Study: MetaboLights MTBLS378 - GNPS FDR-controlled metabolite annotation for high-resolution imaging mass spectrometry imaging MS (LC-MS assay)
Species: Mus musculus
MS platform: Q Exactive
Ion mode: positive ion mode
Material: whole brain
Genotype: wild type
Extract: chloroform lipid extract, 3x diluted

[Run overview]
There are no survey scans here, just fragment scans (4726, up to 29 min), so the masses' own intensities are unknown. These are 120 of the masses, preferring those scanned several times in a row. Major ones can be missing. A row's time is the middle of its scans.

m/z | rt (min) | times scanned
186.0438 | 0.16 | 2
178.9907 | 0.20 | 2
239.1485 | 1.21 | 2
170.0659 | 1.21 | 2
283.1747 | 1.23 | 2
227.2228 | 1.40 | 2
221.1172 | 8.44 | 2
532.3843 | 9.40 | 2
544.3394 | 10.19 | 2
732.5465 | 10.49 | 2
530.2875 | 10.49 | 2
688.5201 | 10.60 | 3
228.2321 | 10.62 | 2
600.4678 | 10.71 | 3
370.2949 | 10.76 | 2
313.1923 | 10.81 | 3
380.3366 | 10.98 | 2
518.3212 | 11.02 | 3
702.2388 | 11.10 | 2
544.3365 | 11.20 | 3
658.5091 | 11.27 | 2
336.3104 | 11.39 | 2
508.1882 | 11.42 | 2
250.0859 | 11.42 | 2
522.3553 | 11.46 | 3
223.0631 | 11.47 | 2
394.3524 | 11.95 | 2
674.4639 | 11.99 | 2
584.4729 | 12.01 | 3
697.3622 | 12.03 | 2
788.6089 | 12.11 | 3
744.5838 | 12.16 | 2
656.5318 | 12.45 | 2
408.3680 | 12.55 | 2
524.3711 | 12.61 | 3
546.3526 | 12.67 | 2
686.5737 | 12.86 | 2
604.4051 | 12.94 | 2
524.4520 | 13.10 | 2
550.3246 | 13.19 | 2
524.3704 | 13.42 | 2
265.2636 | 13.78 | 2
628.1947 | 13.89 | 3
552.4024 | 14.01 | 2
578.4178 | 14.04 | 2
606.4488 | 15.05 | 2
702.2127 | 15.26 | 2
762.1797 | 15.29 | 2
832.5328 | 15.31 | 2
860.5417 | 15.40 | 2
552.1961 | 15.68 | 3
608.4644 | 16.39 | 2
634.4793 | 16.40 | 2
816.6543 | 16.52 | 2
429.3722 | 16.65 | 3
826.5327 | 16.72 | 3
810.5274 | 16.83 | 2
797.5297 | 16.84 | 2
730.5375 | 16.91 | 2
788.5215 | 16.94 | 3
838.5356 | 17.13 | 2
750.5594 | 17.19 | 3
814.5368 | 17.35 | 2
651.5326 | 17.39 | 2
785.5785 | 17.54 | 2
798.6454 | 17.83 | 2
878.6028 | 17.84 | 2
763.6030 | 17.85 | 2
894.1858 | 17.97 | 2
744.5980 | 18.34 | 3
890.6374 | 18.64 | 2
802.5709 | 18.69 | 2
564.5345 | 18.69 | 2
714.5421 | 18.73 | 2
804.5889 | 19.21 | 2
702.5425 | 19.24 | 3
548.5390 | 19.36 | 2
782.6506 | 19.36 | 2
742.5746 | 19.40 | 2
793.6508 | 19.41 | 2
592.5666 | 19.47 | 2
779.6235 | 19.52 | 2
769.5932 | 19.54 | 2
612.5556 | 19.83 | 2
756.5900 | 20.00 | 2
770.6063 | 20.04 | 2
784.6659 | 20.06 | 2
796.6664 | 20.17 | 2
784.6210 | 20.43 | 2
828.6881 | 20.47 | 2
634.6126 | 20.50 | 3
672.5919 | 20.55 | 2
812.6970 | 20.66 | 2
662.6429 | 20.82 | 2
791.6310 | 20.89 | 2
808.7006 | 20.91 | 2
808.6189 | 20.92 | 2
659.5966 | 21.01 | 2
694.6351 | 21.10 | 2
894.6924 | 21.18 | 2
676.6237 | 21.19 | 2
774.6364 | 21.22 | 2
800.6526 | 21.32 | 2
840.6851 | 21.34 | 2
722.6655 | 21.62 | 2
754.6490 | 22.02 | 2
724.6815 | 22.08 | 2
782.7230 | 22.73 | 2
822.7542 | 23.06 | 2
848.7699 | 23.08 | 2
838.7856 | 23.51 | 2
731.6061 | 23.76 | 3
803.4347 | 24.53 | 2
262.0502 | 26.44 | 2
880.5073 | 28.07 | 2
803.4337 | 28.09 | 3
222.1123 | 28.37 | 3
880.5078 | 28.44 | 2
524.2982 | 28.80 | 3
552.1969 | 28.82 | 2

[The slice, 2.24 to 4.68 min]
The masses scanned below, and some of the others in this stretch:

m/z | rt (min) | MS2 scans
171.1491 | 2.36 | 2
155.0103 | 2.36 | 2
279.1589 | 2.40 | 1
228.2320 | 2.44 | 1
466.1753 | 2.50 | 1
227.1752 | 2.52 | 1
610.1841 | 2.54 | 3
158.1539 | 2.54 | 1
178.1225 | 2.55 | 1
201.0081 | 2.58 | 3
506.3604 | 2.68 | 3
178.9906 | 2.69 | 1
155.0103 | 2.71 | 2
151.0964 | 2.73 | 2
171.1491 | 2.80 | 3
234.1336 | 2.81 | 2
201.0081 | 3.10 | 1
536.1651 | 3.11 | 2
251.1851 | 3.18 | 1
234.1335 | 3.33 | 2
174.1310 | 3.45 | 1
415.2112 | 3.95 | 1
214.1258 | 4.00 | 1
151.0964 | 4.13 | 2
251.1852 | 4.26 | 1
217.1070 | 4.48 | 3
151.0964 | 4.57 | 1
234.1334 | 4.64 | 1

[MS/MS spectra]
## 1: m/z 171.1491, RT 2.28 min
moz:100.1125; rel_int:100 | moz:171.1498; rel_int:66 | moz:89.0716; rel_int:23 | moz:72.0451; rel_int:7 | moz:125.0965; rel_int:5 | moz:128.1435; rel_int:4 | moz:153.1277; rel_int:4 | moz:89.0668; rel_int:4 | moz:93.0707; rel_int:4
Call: C9H19N2O+; most likely C9H18N2O as [M+H]+. No structure assigned. (p = 0.91). Likely class: Carboxylic acids and derivatives.
Peak assignments:
171.1498 precursor
128.1435 C8H18N+
125.0965 C8H13O+
100.1125 C6H14N+
89.0716 C3H9N2O+
72.0451 C3H6NO+
Structure candidates for C9H18N2O [M+H]+, most likely first:
2-amino-N-cyclohexylpropanamide, CC(N)C(=O)NC1CCCCC1: 0.28
something else: 0.72

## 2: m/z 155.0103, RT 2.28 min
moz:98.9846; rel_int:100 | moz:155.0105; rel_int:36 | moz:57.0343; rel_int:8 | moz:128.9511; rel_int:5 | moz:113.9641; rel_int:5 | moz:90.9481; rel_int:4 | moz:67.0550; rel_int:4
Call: The ion is C3H8O5P+. A better scan would help confirm this. (p = 0.97).
Peak assignments:
155.0105 precursor
98.9846 H4O4P+
57.0343 C3H5O+
Structure candidates, most likely first:
Glycerol 3-phosphate, O=P(O)(O)OCC(O)CO as [M+H-H2O]+: 0.28
hydroxyacetone phosphate, CC(=O)COP(=O)(O)O as [M+H]+: 0.04
something else: 0.68

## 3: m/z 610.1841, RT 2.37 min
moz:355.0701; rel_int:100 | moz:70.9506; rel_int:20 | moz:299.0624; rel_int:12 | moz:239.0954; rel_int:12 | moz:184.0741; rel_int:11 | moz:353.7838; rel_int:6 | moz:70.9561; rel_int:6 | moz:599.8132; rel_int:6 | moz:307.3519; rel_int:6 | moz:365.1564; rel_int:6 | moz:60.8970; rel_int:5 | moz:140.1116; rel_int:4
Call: Reads as siloxane background ion. (p = 0.95)

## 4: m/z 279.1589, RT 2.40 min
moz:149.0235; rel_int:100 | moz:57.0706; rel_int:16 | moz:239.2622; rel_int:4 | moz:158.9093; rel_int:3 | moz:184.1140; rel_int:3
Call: C16H23O4+; most likely C16H22O4 as [M+H]+. No structure assigned. (p = 0.94). Likely class: Benzene and substituted derivatives.
Peak assignments:
149.0235 C8H5O3+
57.0706 C4H9+

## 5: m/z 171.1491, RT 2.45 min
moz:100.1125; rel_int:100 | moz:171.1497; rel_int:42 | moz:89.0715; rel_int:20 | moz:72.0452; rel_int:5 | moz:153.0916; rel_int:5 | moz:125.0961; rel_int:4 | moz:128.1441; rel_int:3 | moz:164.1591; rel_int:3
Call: C9H19N2O+; most likely C9H18N2O as [M+H]+. No structure assigned. (p = 0.92).
Peak assignments:
171.1497 precursor
125.0961 C8H13O+
100.1125 C6H14N+
89.0715 C3H9N2O+
72.0452 C3H6NO+
Structure candidates for C9H18N2O [M+H]+, most likely first:
1-Cyclohexyl-3-ethylurea, CCNC(=O)NC1CCCCC1: 0.11
2-amino-N-cyclohexylpropanamide, CC(N)C(=O)NC1CCCCC1: 0.07
something else: 0.82

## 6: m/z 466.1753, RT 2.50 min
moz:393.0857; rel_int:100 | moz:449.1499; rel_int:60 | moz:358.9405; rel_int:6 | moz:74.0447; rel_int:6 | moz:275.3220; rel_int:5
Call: Formula candidates: C28H24N3O4+ 0.69. Assuming C28H24N3O4+: fragments: 449.1499 C28H21N2O4+, 393.0857 C24H13N2O4+. Precursor loses NH3 to 449.1499.

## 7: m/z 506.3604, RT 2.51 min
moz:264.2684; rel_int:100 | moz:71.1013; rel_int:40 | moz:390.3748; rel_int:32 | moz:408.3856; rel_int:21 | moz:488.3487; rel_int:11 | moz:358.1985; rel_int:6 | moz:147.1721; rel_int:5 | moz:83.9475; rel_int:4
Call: [M+H]+ of CerP 26:1;O2, C26H52NO6P. (p = 0.96).
Peak assignments:
488.3487 C26H51NO5P+
264.2684 C18H34N+

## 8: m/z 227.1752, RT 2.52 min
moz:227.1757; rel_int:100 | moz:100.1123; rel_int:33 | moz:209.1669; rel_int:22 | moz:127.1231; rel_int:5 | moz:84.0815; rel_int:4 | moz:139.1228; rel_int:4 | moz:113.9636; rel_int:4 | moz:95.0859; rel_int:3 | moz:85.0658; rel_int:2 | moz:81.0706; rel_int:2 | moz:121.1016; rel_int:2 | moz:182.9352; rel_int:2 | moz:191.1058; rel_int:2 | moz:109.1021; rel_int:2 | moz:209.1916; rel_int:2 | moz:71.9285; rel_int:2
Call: The ion is C12H23N2O2+. (p = 0.99).
Peak assignments:
227.1757 precursor
139.1228 C8H15N2+
127.1231 C7H15N2+
121.1016 C9H13+
109.1021 C8H13+
100.1123 C6H14N+
95.0859 C7H11+
85.0658 C5H9O+
84.0815 C5H10N+
81.0706 C6H9+

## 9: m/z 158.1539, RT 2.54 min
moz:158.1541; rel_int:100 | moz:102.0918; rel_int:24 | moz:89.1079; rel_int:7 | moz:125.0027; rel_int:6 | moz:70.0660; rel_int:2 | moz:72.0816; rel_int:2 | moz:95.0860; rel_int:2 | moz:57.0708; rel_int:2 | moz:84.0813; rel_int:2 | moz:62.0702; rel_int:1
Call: C9H20NO+; most likely C9H19NO as [M+H]+. No structure assigned. (p = 0.92).
Peak assignments:
158.1541 precursor
102.0918 C5H12NO+
95.0860 C7H11+
84.0813 C5H10N+
72.0816 C4H10N+
70.0660 C4H8N+
57.0708 C4H9+

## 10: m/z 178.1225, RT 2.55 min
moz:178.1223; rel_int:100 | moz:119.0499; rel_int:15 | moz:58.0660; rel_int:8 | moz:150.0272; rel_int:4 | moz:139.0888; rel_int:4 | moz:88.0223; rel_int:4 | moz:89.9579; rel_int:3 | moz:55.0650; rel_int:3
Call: Best ion formula, uncertain: C11H16NO+. This spectrum alone may not be enough to confirm it. (p = 0.84).
Peak assignments:
178.1223 precursor
119.0499 C8H7O+
58.0660 C3H8N+
Structure candidates for C11H16NO [M]+, most likely first:
trimethyl(phenacyl)azanium, C[N+](C)(C)CC(=O)c1ccccc1: 0.18
(2-formylphenyl)methyl-trimethylazanium, C[N+](C)(C)Cc1ccccc1C=O: 0.08
trimethyl-(4-methylbenzoyl)azanium, Cc1ccc(C(=O)[N+](C)(C)C)cc1: 0.03
something else: 0.71

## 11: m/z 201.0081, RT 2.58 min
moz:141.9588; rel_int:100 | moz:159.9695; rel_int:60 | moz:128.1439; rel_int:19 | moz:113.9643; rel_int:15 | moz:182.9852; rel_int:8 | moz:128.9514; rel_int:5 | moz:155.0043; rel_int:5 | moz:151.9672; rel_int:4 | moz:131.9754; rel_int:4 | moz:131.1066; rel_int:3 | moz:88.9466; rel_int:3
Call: Reads as inorganic or metal-containing ion. (p = 0.80)

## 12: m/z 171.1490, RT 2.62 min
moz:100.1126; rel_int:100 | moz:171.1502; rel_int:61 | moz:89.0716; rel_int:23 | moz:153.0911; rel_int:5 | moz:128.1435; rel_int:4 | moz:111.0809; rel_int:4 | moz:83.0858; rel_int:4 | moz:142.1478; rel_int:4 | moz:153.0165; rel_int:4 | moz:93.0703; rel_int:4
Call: C9H19N2O+; most likely C9H18N2O as [M+H]+. No structure assigned. (p = 0.94).
Peak assignments:
171.1502 precursor
128.1435 C8H18N+
111.0809 C7H11O+
100.1126 C6H14N+
89.0716 C3H9N2O+
Structure candidates for C9H18N2O [M+H]+, most likely first:
1-Cyclohexyl-3-ethylurea, CCNC(=O)NC1CCCCC1: 0.11
2-amino-N-cyclohexylpropanamide, CC(N)C(=O)NC1CCCCC1: 0.07
something else: 0.82

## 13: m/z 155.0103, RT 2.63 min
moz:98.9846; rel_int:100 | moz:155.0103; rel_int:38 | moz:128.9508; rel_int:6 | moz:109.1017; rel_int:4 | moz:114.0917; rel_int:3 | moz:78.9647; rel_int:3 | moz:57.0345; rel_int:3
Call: The ion is C3H8O5P+. (p = 0.99).
Peak assignments:
155.0103 precursor
98.9846 H4O4P+

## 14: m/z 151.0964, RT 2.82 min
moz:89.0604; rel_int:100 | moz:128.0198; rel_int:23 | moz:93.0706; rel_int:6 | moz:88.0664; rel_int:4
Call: C6H15O4+; most likely C6H14O4 as [M+H]+. No structure assigned. (p = 0.88). Likely class: Organooxygen compounds.
Peak assignments:
89.0604 C4H9O2+
Structure candidates for C6H14O4 [M+H]+, most likely first:
Triethylene glycol, OCCOCCOCCO: 0.41
something else: 0.59

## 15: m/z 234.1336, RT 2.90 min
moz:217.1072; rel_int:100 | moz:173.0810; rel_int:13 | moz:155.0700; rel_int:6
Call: The ion is C10H20NO5+. (p = 1.00).
Peak assignments:
217.1072 C10H17O5+
173.0810 C8H13O4+
155.0700 C8H11O3+

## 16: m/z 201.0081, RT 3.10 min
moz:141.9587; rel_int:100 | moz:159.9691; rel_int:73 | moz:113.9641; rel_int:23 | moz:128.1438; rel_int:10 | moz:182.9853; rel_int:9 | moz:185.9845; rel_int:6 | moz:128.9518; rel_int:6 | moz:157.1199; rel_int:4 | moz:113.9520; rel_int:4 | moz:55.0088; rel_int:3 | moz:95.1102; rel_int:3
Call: Reads as inorganic or metal-containing ion. (p = 0.80)

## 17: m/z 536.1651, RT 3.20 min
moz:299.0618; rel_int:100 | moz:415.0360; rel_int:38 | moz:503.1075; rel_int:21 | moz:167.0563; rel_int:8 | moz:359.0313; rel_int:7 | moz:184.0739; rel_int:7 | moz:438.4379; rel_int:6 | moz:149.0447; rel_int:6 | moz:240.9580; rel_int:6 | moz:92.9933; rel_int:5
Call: Reads as siloxane background ion. (p = 0.95)

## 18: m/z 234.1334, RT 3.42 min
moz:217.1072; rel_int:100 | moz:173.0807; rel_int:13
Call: The ion is C10H20NO5+. (p = 1.00).
Peak assignments:
217.1072 C10H17O5+
173.0807 C8H13O4+

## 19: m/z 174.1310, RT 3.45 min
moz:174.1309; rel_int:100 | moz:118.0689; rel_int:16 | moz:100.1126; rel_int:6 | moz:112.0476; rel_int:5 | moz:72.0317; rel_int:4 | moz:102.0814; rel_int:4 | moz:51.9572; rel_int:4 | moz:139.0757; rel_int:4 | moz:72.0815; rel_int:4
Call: C9H20NS+; most likely C9H19NS as [M+H]+. No structure assigned. (p = 0.71).
Peak assignments:
174.1309 precursor
118.0689 C5H12NS+
100.1126 C6H14N+
72.0815 C4H10N+

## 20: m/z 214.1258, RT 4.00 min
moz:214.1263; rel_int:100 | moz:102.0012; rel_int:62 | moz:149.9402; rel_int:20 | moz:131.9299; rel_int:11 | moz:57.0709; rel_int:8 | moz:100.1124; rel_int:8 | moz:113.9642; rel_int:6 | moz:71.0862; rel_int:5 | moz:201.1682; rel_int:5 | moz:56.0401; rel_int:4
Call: [M+H]+ of C11H19NOS; best candidate, uncertain: Octhilinone, CCCCCCCCn1sccc1=O. This spectrum alone may not be enough to confirm it. (p = 0.65).
Peak assignments:
214.1263 precursor
102.0012 C3H4NOS+
100.1124 C6H14N+
71.0862 C5H11+
57.0709 C4H9+
Structure candidates for C11H19NOS [M+H]+, most likely first:
Octhilinone, CCCCCCCCn1sccc1=O: 0.65
something else: 0.35

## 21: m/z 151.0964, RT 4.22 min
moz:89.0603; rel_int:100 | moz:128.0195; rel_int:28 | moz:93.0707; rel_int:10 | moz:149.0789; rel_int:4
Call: C6H15O4+; most likely C6H14O4 as [M+H]+. No structure assigned. (p = 0.91). Likely class: Organooxygen compounds.
Peak assignments:
89.0603 C4H9O2+
Structure candidates for C6H14O4 [M+H]+, most likely first:
Triethylene glycol, OCCOCCOCCO: 0.41
something else: 0.59

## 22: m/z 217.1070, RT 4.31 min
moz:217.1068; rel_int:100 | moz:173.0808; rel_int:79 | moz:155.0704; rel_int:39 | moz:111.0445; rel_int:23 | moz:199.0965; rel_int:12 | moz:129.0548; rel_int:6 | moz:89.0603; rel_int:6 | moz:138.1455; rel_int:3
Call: The ion is C10H17O5+. This ion alone may not settle the call. (p = 0.98).
Peak assignments:
217.1068 precursor
199.0965 C10H15O4+
173.0808 C8H13O4+
155.0704 C8H11O3+
129.0548 C6H9O3+
111.0445 C6H7O2+
89.0603 C4H9O2+

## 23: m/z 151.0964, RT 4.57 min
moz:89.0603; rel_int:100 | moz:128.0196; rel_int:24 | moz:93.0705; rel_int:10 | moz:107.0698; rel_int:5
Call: C6H15O4+; most likely C6H14O4 as [M+H]+. No structure assigned. (p = 0.91). Likely class: Organooxygen compounds.
Peak assignments:
107.0698 C4H11O3+
89.0603 C4H9O2+
Structure candidates for C6H14O4 [M+H]+, most likely first:
Triethylene glycol, OCCOCCOCCO: 0.41
something else: 0.59

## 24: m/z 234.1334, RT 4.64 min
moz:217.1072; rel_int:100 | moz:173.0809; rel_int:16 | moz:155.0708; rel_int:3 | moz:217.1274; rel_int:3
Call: [M+NH4]+ of C10H16O5: Lactone G (AA-DEG), O=C1CCCCC(=O)OCCOCCO1, or an isomer much like it. (p = 0.94).
Peak assignments:
217.1072 C10H17O5+
173.0809 C8H13O4+
Structure candidates for C10H16O5 [M+NH4]+, most likely first:
Lactone G (AA-DEG), O=C1CCCCC(=O)OCCOCCO1: 0.46
something else: 0.54

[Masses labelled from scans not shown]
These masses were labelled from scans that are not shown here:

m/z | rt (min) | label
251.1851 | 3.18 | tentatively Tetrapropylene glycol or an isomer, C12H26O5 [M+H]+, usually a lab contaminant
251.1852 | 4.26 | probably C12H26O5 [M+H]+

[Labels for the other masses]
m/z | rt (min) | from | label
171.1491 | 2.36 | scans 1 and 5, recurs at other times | probably C9H18N2O [M+H]+ (perhaps background, or a peak's tail)
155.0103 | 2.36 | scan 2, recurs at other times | probably C3H8O5P+ (perhaps background, or a peak's tail)
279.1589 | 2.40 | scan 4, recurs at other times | probably C16H22O4 [M+H]+ (perhaps background, or a peak's tail)
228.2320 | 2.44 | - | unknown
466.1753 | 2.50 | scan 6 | unknown
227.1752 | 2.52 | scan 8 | C12H23N2O2+
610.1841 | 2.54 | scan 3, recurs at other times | probably a siloxane background ion (perhaps background, or a peak's tail)
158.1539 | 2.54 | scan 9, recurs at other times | probably C9H19NO [M+H]+ (perhaps background, or a peak's tail)
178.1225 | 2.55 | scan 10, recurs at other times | tentatively C11H16NO+ (perhaps background, or a peak's tail)
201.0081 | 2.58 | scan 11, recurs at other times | probably an inorganic or metal-containing ion (perhaps background, or a peak's tail)
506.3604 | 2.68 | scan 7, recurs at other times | CerP 26:1;O2, C26H52NO6P [M+H]+ (perhaps background, or a peak's tail)
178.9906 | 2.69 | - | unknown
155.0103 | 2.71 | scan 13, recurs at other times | C3H8O5P+ (perhaps background, or a peak's tail)
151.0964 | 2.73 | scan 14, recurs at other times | probably C6H14O4 [M+H]+ (perhaps background, or a peak's tail)
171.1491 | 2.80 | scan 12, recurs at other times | probably C9H18N2O [M+H]+ (perhaps background, or a peak's tail)
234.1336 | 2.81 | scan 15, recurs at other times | C10H20NO5+ (perhaps background, or a peak's tail)
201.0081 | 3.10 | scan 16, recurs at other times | probably an inorganic or metal-containing ion (perhaps background, or a peak's tail)
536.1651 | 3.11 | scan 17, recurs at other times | probably a siloxane background ion (perhaps background, or a peak's tail)
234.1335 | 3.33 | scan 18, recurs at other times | C10H20NO5+ (perhaps background, or a peak's tail)
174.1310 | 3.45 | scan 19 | probably C9H19NS [M+H]+
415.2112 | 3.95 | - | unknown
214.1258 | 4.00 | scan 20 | tentatively Octhilinone, C11H19NOS [M+H]+, usually a lab contaminant
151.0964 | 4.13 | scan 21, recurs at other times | probably C6H14O4 [M+H]+ (perhaps background, or a peak's tail)
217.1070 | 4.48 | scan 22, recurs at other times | probably C10H17O5+ (perhaps background, or a peak's tail)
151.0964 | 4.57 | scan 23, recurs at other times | probably C6H14O4 [M+H]+ (perhaps background, or a peak's tail)
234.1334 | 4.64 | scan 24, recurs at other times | Lactone G (AA-DEG) or an isomer, C10H16O5 [M+NH4]+, usually a lab contaminant (perhaps background, or a peak's tail)